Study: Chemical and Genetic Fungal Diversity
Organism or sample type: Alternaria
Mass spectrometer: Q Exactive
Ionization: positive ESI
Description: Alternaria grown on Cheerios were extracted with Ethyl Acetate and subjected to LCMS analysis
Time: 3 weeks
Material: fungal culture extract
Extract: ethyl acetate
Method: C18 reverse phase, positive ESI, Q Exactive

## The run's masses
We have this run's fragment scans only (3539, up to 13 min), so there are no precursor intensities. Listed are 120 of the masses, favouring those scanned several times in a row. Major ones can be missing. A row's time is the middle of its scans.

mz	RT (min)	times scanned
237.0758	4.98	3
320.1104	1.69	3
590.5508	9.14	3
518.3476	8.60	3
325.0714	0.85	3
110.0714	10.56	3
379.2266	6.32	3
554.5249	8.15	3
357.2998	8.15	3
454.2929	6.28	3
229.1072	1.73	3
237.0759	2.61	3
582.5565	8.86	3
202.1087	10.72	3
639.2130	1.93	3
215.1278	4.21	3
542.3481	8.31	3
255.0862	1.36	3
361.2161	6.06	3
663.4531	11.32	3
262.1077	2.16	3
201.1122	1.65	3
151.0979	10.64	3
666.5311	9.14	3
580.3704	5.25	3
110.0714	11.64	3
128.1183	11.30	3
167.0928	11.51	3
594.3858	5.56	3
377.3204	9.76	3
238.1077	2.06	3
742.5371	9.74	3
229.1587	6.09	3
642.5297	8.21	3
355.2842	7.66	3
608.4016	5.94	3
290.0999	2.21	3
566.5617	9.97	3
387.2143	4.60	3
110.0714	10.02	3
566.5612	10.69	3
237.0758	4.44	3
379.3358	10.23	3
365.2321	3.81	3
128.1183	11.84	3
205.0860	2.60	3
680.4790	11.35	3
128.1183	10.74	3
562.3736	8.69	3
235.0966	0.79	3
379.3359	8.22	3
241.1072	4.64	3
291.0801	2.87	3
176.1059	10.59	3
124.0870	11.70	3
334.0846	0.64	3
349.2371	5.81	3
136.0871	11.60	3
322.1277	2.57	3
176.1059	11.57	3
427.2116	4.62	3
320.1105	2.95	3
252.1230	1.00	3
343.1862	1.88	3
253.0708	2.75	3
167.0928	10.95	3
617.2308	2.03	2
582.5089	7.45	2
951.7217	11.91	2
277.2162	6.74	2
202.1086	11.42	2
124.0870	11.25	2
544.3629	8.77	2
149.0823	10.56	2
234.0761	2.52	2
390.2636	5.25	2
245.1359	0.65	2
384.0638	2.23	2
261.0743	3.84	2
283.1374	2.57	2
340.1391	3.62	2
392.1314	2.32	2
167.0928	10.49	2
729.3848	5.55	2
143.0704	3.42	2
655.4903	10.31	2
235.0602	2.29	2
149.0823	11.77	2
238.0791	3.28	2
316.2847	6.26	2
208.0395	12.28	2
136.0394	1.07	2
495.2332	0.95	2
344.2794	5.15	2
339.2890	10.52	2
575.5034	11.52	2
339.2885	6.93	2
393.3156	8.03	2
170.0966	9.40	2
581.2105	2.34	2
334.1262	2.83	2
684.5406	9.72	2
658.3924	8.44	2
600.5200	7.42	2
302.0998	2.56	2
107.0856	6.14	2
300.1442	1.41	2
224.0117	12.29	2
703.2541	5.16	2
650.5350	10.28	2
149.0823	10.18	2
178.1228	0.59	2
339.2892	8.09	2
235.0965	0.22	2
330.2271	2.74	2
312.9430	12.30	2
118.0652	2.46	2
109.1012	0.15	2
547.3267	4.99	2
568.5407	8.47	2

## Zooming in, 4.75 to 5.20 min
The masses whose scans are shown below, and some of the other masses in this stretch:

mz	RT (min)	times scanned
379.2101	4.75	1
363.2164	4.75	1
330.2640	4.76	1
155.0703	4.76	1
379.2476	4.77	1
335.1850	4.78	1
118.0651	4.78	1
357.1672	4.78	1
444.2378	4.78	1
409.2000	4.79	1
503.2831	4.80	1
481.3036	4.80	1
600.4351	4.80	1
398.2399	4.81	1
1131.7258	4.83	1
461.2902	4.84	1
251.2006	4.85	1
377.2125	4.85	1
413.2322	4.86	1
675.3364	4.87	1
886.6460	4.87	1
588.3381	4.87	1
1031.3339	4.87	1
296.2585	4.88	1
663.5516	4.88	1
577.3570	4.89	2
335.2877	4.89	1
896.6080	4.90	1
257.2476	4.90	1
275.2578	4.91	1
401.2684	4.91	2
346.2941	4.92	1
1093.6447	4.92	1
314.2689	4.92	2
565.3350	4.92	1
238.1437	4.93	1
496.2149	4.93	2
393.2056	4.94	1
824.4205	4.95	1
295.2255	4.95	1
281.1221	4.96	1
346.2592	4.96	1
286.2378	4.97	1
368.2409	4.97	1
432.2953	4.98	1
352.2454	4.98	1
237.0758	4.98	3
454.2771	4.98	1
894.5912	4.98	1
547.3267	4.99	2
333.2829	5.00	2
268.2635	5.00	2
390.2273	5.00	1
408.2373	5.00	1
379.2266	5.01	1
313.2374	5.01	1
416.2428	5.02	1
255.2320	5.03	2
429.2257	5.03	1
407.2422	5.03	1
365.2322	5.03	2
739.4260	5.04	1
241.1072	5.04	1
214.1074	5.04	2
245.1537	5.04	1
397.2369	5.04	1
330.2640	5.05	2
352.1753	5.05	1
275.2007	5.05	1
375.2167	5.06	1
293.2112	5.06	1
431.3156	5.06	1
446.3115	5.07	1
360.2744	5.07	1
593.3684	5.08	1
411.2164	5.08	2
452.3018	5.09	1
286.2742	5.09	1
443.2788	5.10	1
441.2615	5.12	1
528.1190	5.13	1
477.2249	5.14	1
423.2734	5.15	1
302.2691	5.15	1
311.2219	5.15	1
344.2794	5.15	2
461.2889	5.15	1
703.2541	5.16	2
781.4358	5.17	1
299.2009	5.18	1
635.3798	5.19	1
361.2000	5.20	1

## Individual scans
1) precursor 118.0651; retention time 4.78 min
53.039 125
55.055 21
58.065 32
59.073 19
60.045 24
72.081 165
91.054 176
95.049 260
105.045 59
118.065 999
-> Ion formula probably C8H8N+.

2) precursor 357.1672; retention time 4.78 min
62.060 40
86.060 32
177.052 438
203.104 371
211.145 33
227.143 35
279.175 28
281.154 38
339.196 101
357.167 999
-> C19H26NaO5+; most likely C19H26O5 as [M+Na]+. No structure assigned. Estimated probability 0.84.
Annotated peaks:
- 177.052 C8H10NaO3+
- 203.104 C11H16NaO2+
- 227.143 C16H19O+
- 281.154 C19H21O2+
- 357.167 C19H26NaO5+ precursor

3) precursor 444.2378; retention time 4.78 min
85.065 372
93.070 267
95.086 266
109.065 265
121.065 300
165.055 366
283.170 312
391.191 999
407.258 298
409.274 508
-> Ion formula probably C25H34NO6+. Estimated probability 0.83.
Annotated peaks:
- 85.065 C5H9O+
- 93.070 C7H9+
- 95.086 C7H11+
- 109.065 C7H9O+
- 121.065 C8H9O+
- 165.055 C9H9O3+
- 283.170 C19H23O2+
- 391.191 C25H27O4+

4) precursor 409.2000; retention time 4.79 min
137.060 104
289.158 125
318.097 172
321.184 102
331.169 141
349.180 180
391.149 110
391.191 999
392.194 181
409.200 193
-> C25H29O5+; most likely C25H28O5 as [M+H]+. No structure assigned. A better scan would help confirm this. Estimated probability 0.73.
Annotated peaks:
- 137.060 C8H9O2+
- 289.158 C21H21O+
- 321.184 C22H25O2+
- 331.169 C23H23O2+
- 349.180 C23H25O3+
- 391.191 C25H27O4+
- 409.200 C25H29O5+ precursor

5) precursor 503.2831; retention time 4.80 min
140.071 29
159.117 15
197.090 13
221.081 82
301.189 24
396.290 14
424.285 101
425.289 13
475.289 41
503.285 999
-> C24H40N4NaO6+; most likely C24H40N4O6 as [M+Na]+. No structure assigned. Estimated probability 0.91. Class: Peptidomimetics. Another ion of the same compound would help confirm this.
Annotated peaks:
- 140.071 C7H10NO2+
- 159.117 C12H15+
- 197.090 C7H14N2NaO3+
- 301.189 C16H26N2NaO2+
- 475.289 C23H40N4NaO5+
- 503.285 C24H40N4NaO6+ precursor

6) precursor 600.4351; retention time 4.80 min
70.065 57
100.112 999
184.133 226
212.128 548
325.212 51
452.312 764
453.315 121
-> C30H58N5O7+; most likely C30H54N4O7 as [M+NH4]+. No structure assigned. Estimated probability 0.89. Class: Carboxylic acids and derivatives.
Annotated peaks:
- 70.065 C4H8N+
- 100.112 C6H14N+
- 184.133 C10H18NO2+
- 212.128 C11H18NO3+
- 325.212 C17H29N2O4+
- 452.312 C24H42N3O5+

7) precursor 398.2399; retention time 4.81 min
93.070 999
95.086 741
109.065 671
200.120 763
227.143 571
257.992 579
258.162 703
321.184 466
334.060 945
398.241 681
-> Ion formula probably C25H33O4+. The selected precursor is its M+1 isotope peak. Estimated probability 0.56.

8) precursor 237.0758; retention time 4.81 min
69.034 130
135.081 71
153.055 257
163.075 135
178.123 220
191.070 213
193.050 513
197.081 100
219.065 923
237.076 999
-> Tentatively Radicinin, CC=Cc1cc2c(c(=O)o1)C(=O)C(O)C(C)O2 or a related isomer (C12H12O5, [M+H]+). Estimated probability 0.51.
Chance of each structure for C12H12O5 [M+H]+:
- Radicinin, CC=Cc1cc2c(c(=O)o1)C(=O)C(O)C(C)O2 (0.47)
- CC=Cc1cc2c(c(=O)o1)C(=O)C(O)(CC)O2 (0.12)
- none of these (0.41)
Annotated peaks:
- 69.034 C4H5O+
- 135.081 C9H11O+
- 153.055 C8H9O3+
- 163.075 C10H11O2+
- 191.070 C11H11O3+
- 193.050 C10H9O4+
- 219.065 C12H11O4+
- 237.076 C12H13O5+ precursor

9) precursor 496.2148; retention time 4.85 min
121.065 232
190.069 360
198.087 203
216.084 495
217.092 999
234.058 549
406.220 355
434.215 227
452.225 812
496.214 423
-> Neutral losses: CO2 to 452.225. Tentative formulas, best first: C28H34NO5S+ 0.60. Assuming C28H34NO5S+: assigned ions: 452.225 C27H34NO3S+, 434.215 C27H32NO2S+, 406.220 C26H32NOS+, 234.058 C12H12NO2S+, 216.084 C13H14NS+, 190.069 C11H12NS+, 121.065 C8H9O+.

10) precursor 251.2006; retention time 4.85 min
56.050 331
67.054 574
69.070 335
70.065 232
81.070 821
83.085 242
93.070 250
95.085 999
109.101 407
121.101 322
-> Fragments with one fitting formula: 109.101 C8H13+, 95.085 C7H11+, 93.070 C7H9+, 83.085 C6H11+, 81.070 C6H9+, 69.070 C5H9+, 67.054 C5H7+.

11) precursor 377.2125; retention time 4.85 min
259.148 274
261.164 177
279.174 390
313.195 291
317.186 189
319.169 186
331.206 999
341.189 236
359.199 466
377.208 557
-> No confident match or formula.

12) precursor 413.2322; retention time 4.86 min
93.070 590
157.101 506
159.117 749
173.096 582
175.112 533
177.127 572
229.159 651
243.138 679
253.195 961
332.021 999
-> Ion formula C25H33O5+; adduct and structure open. Estimated probability 1.00.
Annotated peaks:
- 93.070 C7H9+
- 157.101 C12H13+
- 159.117 C12H15+
- 173.096 C12H13O+
- 175.112 C12H15O+
- 177.127 C12H17O+
- 229.159 C16H21O+
- 243.138 C16H19O2+
- 253.195 C19H25+

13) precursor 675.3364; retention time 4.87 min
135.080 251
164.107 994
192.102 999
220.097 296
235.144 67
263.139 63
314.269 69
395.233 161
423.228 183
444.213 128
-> Ion formula probably C37H47N4O8+. Estimated probability 0.51.
Annotated peaks:
- 135.080 C9H11O+
- 164.107 C10H14NO+
- 192.102 C11H14NO2+
- 220.097 C12H14NO3+
- 235.144 C13H19N2O2+
- 263.139 C14H19N2O3+
- 314.269 C18H36NO3+
- 395.233 C24H31N2O3+
- 423.228 C25H31N2O4+
- 444.213 C23H30N3O6+

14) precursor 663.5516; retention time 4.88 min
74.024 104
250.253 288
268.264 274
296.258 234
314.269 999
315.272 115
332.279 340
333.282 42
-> Ion formula C36H75N2O8+; adduct and structure open. Estimated probability 0.99.
Annotated peaks:
- 74.024 C2H4NO2+
- 250.253 C17H32N+
- 268.264 C17H34NO+
- 296.258 C18H34NO2+
- 314.269 C18H36NO3+
- 332.279 C18H38NO4+

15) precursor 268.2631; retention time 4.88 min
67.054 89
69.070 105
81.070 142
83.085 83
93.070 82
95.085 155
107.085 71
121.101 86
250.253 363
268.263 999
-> Ion formula C17H34NO+; adduct and structure open. Estimated probability 1.00.
Annotated peaks:
- 67.054 C5H7+
- 69.070 C5H9+
- 81.070 C6H9+
- 83.085 C6H11+
- 93.070 C7H9+
- 95.085 C7H11+
- 107.085 C8H11+
- 250.253 C17H32N+
- 268.263 C17H34NO+ precursor

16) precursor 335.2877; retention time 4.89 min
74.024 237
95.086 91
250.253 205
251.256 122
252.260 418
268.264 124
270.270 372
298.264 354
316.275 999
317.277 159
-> Fragments with one fitting formula: 95.086 C7H11+, 74.024 C2H4NO2+.

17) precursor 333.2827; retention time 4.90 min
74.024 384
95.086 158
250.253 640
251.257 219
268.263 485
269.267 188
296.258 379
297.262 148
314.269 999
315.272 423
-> Fragments with one fitting formula: 95.086 C7H11+, 74.024 C2H4NO2+.

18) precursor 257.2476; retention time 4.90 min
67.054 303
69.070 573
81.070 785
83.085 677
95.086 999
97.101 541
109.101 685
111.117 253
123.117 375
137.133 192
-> Ion formula C16H33O2+; adduct and structure open. Estimated probability 1.00. Class: Fatty Acyls.
Chance of each structure for C16H32O2 [M+H]+:
- 16-hydroxyhexadecan-2-one, CC(=O)CCCCCCCCCCCCCCO (0.09)
- OCCCCCCC=CCCCCCCCCO (in silico) (0.08)
- none of these (0.83)
Annotated peaks:
- 67.054 C5H7+
- 69.070 C5H9+
- 81.070 C6H9+
- 83.085 C6H11+
- 95.086 C7H11+
- 97.101 C7H13+
- 109.101 C8H13+
- 111.117 C8H15+
- 123.117 C9H15+
- 137.133 C10H17+

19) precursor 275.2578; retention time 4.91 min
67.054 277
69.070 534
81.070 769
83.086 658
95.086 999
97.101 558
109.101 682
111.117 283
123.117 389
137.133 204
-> C16H35O3+; most likely C16H34O3 as [M+H]+. No structure assigned. Estimated probability 0.95.
Annotated peaks:
- 67.054 C5H7+
- 69.070 C5H9+
- 81.070 C6H9+
- 83.086 C6H11+
- 95.086 C7H11+
- 97.101 C7H13+
- 109.101 C8H13+
- 111.117 C8H15+
- 123.117 C9H15+
- 137.133 C10H17+

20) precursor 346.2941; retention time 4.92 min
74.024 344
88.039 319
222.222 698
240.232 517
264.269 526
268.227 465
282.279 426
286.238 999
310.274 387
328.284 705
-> C19H40NO4+; most likely C19H39NO4 as [M+H]+. No structure assigned. Estimated probability 0.86.
Annotated peaks:
- 74.024 C2H4NO2+
- 88.039 C3H6NO2+
- 240.232 C15H30NO+
- 264.269 C18H34N+
- 268.227 C16H30NO2+
- 282.279 C18H36NO+
- 286.238 C16H32NO3+
- 310.274 C19H36NO2+
- 328.284 C19H38NO3+

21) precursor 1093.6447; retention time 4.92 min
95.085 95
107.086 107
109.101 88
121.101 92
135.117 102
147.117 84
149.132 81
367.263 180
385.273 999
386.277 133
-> Fragments with one fitting formula: 149.132 C11H17+, 147.117 C11H15+, 135.117 C10H15+, 109.101 C8H13+, 107.086 C8H11+, 95.085 C7H11+.

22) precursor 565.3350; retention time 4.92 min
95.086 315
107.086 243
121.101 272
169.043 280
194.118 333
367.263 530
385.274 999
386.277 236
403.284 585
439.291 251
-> Fragments with one fitting formula: 107.086 C8H11+, 95.086 C7H11+.

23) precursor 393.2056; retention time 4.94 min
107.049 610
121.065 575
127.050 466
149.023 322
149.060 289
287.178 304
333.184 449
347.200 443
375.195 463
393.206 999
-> Ion formula probably C25H29O4+. A better scan would help confirm this. Estimated probability 0.79.
Annotated peaks:
- 107.049 C7H7O+
- 121.065 C8H9O+
- 149.023 C8H5O3+
- 149.060 C9H9O2+
- 333.184 C23H25O2+
- 347.200 C24H27O2+
- 375.195 C25H27O3+
- 393.206 C25H29O4+ precursor

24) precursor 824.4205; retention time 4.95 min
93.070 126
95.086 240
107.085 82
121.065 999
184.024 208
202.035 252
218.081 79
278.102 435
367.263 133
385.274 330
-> Fragments with one fitting formula: 121.065 C8H9O+, 107.085 C8H11+, 95.086 C7H11+, 93.070 C7H9+.

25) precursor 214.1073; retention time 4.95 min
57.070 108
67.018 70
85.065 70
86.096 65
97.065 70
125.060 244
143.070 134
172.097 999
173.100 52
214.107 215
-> Ion formula C10H16NO4+; adduct and structure open. Estimated probability 1.00.
Annotated peaks:
- 57.070 C4H9+
- 67.018 C4H3O+
- 85.065 C5H9O+
- 86.096 C5H12N+
- 97.065 C6H9O+
- 125.060 C7H9O2+
- 143.070 C7H11O3+
- 172.097 C8H14NO3+
- 214.107 C10H16NO4+ precursor

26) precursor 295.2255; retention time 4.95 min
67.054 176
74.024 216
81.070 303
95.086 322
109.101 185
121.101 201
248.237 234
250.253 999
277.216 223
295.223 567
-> Neutral losses: H2O to 277.216. Fragments with one fitting formula: 109.101 C8H13+, 95.086 C7H11+, 81.070 C6H9+, 74.024 C2H4NO2+, 67.054 C5H7+.

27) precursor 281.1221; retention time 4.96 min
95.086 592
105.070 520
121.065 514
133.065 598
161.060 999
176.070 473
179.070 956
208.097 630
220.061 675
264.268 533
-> Fragments with one fitting formula: 121.065 C8H9O+, 105.070 C8H9+, 95.086 C7H11+.

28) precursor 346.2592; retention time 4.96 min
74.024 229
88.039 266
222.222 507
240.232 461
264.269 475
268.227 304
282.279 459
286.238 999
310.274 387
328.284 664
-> C18H36NO5+; most likely C18H35NO5 as [M+H]+. No structure assigned. Estimated probability 0.88.
Annotated peaks:
- 74.024 C2H4NO2+
- 88.039 C3H6NO2+
- 222.222 C15H28N+
- 240.232 C15H30NO+
- 268.227 C16H30NO2+
- 286.238 C16H32NO3+

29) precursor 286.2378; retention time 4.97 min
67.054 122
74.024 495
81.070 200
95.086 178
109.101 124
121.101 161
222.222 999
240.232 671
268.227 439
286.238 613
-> Ion formula C16H32NO3+; adduct and structure open. Estimated probability 1.00.
Annotated peaks:
- 67.054 C5H7+
- 74.024 C2H4NO2+
- 81.070 C6H9+
- 95.086 C7H11+
- 109.101 C8H13+
- 222.222 C15H28N+
- 240.232 C15H30NO+
- 268.227 C16H30NO2+
- 286.238 C16H32NO3+ precursor

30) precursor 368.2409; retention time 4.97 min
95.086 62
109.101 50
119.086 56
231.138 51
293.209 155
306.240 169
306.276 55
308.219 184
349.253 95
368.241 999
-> Appears at about the same time as scan 28, and together they fit one molecule, C18H35NO5, as [M+H]+ there and [M+Na]+ here. The ion is then C18H35NNaO5+.
Chance of each structure for C18H35NO5 [M+Na]+:
- CCCCCCCC(O)CCC(NC(=O)C(C)(C)CO)C(=O)OC (0.07)
- CC1NC(CCC(O)CCCCCCC(O)CC(=O)O)CCC1O (0.03)
- none of these (0.90)
Annotated peaks:
- 95.086 C7H11+
- 109.101 C8H13+
- 119.086 C9H11+
- 231.138 C15H19O2+
- 293.209 C16H30NaO3+
- 306.240 C17H33NNaO2+
- 308.219 C16H31NNaO3+
- 368.241 C18H35NNaO5+ precursor

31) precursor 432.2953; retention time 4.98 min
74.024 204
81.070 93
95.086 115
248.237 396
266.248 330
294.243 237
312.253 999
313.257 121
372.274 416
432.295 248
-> C22H42NO7+; most likely C22H41NO7 as [M+H]+. No structure assigned. Estimated probability 0.99.
Annotated peaks:
- 74.024 C2H4NO2+
- 81.070 C6H9+
- 95.086 C7H11+
- 248.237 C17H30N+
- 266.248 C17H32NO+
- 294.243 C18H32NO2+
- 312.253 C18H34NO3+
- 372.274 C20H38NO5+
- 432.295 C22H42NO7+ precursor

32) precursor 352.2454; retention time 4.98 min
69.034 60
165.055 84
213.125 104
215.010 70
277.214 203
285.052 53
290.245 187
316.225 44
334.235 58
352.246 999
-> C18H35NNaO4+; most likely C18H35NO4 as [M+Na]+. No structure assigned. Estimated probability 0.98.
Annotated peaks:
- 69.034 C4H5O+
- 277.214 C16H30NaO2+
- 290.245 C17H33NNaO+
- 334.235 C18H33NNaO3+
- 352.246 C18H35NNaO4+ precursor

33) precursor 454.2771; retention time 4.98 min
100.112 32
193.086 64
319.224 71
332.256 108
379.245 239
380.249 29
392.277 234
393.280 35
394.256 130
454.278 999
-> Elutes with scan 31, and the two masses fit one molecule, C22H41NO7, as [M+H]+ there and [M+Na]+ here. So this ion is probably C22H41NNaO7+.
Chance of each structure for C22H41NO7 [M+Na]+:
- Sphingofungin C, CCCCCCC(O)CCCCCCC=CC(OC(C)=O)C(O)C(O)C(N)C(=O)O (0.08)
- 4-acetyloxy-2-amino-3,5,14-trihydroxyicos-6-enoic acid, CCCCCCC(O)CCCCCCC=CC(O)C(OC(C)=O)C(O)C(N)C(=O)O (0.04)
- none of these (0.88)
Annotated peaks:
- 100.112 C6H14N+
- 193.086 C11H13O3+
- 319.224 C18H32NaO3+
- 332.256 C19H35NNaO2+
- 379.245 C20H36NaO5+
- 392.277 C21H39NNaO4+
- 394.256 C20H37NNaO5+
- 454.278 C22H41NNaO7+ precursor

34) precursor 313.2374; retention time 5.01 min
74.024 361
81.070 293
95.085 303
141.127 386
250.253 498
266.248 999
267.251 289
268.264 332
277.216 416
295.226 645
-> Ion formula C18H33O4+; adduct and structure open. Estimated probability 0.98.
Annotated peaks:
- 81.070 C6H9+
- 95.085 C7H11+
- 141.127 C9H17O+
- 277.216 C18H29O2+
- 295.226 C18H31O3+

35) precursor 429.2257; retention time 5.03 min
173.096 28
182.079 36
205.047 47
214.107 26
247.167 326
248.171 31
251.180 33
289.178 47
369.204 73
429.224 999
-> Ion formula probably C23H34NaO6+. A better scan would help confirm this. Estimated probability 0.62.
Annotated peaks:
- 173.096 C12H13O+
- 205.047 C9H10NaO4+
- 247.167 C14H24NaO2+
- 251.180 C19H23+
- 289.178 C16H26NaO3+
- 369.204 C21H30NaO4+
- 429.224 C23H34NaO6+ precursor

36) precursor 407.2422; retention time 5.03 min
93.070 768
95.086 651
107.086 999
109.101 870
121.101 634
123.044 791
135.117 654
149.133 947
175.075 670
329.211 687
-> Ion formula probably C23H35O6+. Estimated probability 0.63.
Annotated peaks:
- 93.070 C7H9+
- 95.086 C7H11+
- 107.086 C8H11+
- 109.101 C8H13+
- 123.044 C7H7O2+
- 135.117 C10H15+
- 149.133 C11H17+
- 175.075 C11H11O2+
- 329.211 C21H29O3+

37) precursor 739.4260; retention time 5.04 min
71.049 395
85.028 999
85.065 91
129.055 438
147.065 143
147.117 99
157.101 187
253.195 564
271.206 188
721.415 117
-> Tentatively CC1OC(OC2C(OC3CCC4(C)C(=CCC5C4CCC4(C)C5CC5OC6(CCC(CO)CO6)C(C)C54)C3)OC(CO)C(O)C2O)C(O)C(O)C1O or a related isomer (C39H62O13, [M+H]+). Estimated probability 0.52. Class: Steroids and steroid derivatives.
Annotated peaks:
- 71.049 C4H7O+
- 85.028 C4H5O2+
- 85.065 C5H9O+
- 129.055 C6H9O3+
- 147.065 C6H11O4+
- 147.117 C11H15+
- 157.101 C12H13+
- 253.195 C19H25+
- 271.206 C19H27O+
- 721.415 C39H61O12+

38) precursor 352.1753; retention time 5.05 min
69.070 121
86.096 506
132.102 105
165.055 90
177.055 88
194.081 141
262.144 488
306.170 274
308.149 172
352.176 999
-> C18H26NO6+; most likely C18H25NO6 as [M+H]+. No structure assigned. Estimated probability 0.81. Class: Carboxylic acids and derivatives.
Annotated peaks:
- 69.070 C5H9+
- 86.096 C5H12N+
- 132.102 C6H14NO2+
- 165.055 C9H9O3+
- 177.055 C10H9O3+
- 194.081 C10H12NO3+
- 262.144 C15H20NO3+
- 306.170 C17H24NO4+
- 308.149 C16H22NO5+
- 352.176 C18H26NO6+ precursor

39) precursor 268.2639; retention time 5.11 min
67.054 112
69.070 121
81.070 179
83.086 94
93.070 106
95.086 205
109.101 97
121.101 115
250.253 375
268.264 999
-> Ion formula C17H34NO+; adduct and structure open. Estimated probability 1.00.
Annotated peaks:
- 67.054 C5H7+
- 69.070 C5H9+
- 81.070 C6H9+
- 83.086 C6H11+
- 93.070 C7H9+
- 95.086 C7H11+
- 109.101 C8H13+
- 250.253 C17H32N+
- 268.264 C17H34NO+ precursor

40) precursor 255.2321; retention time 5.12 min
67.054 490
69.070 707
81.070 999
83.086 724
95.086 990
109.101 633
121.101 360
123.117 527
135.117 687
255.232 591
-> Ion formula C16H31O2+; adduct and structure open. Estimated probability 1.00.
Annotated peaks:
- 67.054 C5H7+
- 69.070 C5H9+
- 81.070 C6H9+
- 83.086 C6H11+
- 95.086 C7H11+
- 109.101 C8H13+
- 123.117 C9H15+
- 135.117 C10H15+
- 255.232 C16H31O2+ precursor

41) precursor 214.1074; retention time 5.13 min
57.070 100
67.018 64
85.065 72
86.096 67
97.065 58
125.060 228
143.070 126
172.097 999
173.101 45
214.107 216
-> Ion formula C10H16NO4+; adduct and structure open. Estimated probability 1.00.
Annotated peaks:
- 57.070 C4H9+
- 67.018 C4H3O+
- 85.065 C5H9O+
- 86.096 C5H12N+
- 97.065 C6H9O+
- 125.060 C7H9O2+
- 143.070 C7H11O3+
- 172.097 C8H14NO3+
- 214.107 C10H16NO4+ precursor

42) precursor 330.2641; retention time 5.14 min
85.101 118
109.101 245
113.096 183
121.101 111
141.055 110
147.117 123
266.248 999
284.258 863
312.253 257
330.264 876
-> Elutes with scan 32, and the two masses fit one molecule, C18H35NO4, as [M+Na]+ there and [M+H]+ here. That would make the ion C18H36NO4+.
Chance of each structure for C18H35NO4 [M+H]+:
- 2-aminooctadecanedioic acid, NC(CCCCCCCCCCCCCCCC(=O)O)C(=O)O (0.19)
- none of these (0.81)
Annotated peaks:
- 85.101 C6H13+
- 109.101 C8H13+
- 113.096 C7H13O+
- 141.055 C7H9O3+
- 147.117 C11H15+
- 266.248 C17H32NO+
- 284.258 C17H34NO2+
- 312.253 C18H34NO3+
- 330.264 C18H36NO4+ precursor

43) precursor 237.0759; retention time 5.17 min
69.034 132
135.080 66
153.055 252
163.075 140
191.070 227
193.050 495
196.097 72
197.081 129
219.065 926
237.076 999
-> Ion formula C12H13O5+; adduct and structure open. Estimated probability 1.00.
Annotated peaks:
- 69.034 C4H5O+
- 135.080 C9H11O+
- 153.055 C8H9O3+
- 163.075 C10H11O2+
- 191.070 C11H11O3+
- 193.050 C10H9O4+
- 219.065 C12H11O4+
- 237.076 C12H13O5+ precursor

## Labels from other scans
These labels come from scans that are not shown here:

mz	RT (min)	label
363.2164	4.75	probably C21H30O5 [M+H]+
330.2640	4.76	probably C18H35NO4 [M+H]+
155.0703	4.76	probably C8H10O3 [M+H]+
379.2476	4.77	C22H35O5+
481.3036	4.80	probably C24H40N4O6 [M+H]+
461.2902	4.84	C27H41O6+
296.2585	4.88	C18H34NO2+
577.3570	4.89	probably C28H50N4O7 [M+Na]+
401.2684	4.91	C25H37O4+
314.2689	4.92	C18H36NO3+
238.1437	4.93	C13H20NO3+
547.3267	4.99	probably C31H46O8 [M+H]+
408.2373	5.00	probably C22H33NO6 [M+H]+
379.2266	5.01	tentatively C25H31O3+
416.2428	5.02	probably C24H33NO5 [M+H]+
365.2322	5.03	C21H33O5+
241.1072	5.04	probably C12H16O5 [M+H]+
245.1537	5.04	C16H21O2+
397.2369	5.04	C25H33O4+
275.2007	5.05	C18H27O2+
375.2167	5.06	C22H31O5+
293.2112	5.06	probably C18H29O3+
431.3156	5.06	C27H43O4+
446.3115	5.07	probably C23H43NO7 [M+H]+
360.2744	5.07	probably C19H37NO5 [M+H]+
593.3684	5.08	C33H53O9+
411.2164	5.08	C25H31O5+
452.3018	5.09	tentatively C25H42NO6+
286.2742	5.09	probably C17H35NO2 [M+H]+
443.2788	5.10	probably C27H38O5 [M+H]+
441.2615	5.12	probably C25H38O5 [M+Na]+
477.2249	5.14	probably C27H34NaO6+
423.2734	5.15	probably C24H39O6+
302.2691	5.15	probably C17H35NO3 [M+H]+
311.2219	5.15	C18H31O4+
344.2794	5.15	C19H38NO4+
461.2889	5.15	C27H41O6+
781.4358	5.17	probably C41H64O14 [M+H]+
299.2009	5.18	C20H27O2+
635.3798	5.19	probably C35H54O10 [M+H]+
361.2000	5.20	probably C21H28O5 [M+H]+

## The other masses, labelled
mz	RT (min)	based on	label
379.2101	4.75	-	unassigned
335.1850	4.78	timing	probably [M+H]+ of the molecule that gives 357.1672 (C19H26O5)
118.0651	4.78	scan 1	tentatively C8H8N+
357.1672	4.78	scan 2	probably C19H26O5 [M+Na]+
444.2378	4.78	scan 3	tentatively C25H34NO6+
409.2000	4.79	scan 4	probably C25H28O5 [M+H]+
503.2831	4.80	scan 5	probably C24H40N4O6 [M+Na]+
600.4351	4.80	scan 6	probably C30H54N4O7 [M+NH4]+
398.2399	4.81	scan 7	perhaps an isotope peak of C25H33O4+
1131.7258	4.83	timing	probably [2M+Na]+ of the molecule that gives 577.3570 (C28H50N4O7)
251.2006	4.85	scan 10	unassigned
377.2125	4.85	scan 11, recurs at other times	unassigned (perhaps background, or a peak's tail)
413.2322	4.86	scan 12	C25H33O5+
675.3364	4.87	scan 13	tentatively C37H47N4O8+
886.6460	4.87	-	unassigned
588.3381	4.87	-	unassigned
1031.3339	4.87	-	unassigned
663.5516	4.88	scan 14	C36H75N2O8+
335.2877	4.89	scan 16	unassigned
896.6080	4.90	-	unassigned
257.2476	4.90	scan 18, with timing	probably [M+H-H2O]+ of the molecule that gives 275.2578 (C16H34O3)
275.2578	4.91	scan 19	probably C16H34O3 [M+H]+
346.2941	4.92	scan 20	probably C19H39NO4 [M+H]+
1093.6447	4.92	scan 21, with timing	probably [2M+H]+ of the molecule that gives 547.3267 (C31H46O8)
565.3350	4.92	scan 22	unassigned
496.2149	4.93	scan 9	unassigned
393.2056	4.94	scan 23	tentatively C25H29O4+
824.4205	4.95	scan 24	unassigned
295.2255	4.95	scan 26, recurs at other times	unassigned (perhaps background, or a peak's tail)
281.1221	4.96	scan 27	unassigned
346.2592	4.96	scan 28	probably C18H35NO5 [M+H]+
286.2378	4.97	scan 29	C16H32NO3+
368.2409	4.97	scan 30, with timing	probably [M+Na]+ of the molecule that gives 346.2592 (C18H35NO5)
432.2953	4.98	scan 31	probably C22H41NO7 [M+H]+
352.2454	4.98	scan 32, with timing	probably [M+Na]+ of the molecule that gives 330.2640 (C18H35NO4)
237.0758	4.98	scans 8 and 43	tentatively Radicinin or an isomer, C12H12O5 [M+H]+
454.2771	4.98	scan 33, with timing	probably [M+Na]+ of the molecule that gives 432.2953 (C22H41NO7)
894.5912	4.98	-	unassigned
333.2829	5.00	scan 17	unassigned
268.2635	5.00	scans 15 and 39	C17H34NO+
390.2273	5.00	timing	probably [M+H-H2O]+ of the molecule that gives 408.2373 (C22H33NO6)
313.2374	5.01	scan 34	C18H33O4+
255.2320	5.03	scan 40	C16H31O2+
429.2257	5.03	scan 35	tentatively C23H34NaO6+
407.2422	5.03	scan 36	tentatively C23H35O6+
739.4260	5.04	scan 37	tentatively CC1OC(OC2C(OC3CCC4(C)C(=CCC5C4CCC4(C)C5CC5OC6(CCC(CO)CO6)C(C)C54)C3)OC(CO)C(O)C2O)C(O)C(O)C1O or an isomer, C39H62O13 [M+H]+
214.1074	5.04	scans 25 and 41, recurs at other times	C10H16NO4+ (perhaps background, or a peak's tail)
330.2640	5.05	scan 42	probably C18H35NO4 [M+H]+
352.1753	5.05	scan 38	probably C18H25NO6 [M+H]+
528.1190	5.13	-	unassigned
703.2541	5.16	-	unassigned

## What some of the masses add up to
- At 4.78 min, 2 masses probably come from one molecule, C19H26O5: 357.1672 [M+Na]+ and 335.1850 [M+H]+.
- At 4.89 min, 2 masses probably come from one molecule, C28H50N4O7: 577.3570 [M+Na]+ and 1131.7258 [2M+Na]+.
- At 4.91 min, 2 masses probably come from one molecule, C16H34O3: 275.2578 [M+H]+ and 257.2476 [M+H-H2O]+.
- At 4.96 min, 2 masses probably come from one molecule, C18H35NO5: 346.2592 [M+H]+ and 368.2409 [M+Na]+.
- At 4.98 min, 2 masses probably come from one molecule, C22H41NO7: 432.2953 [M+H]+ and 454.2771 [M+Na]+.
- At 4.99 min, 2 masses probably come from one molecule, C31H46O8: 547.3267 [M+H]+ and 1093.6447 [2M+H]+.
- At 5.00 min, 2 masses probably come from one molecule, C22H33NO6: 408.2373 [M+H]+ and 390.2273 [M+H-H2O]+.
- At 5.05 min, 2 masses probably come from one molecule, C18H35NO4: 330.2640 [M+H]+ and 352.2454 [M+Na]+.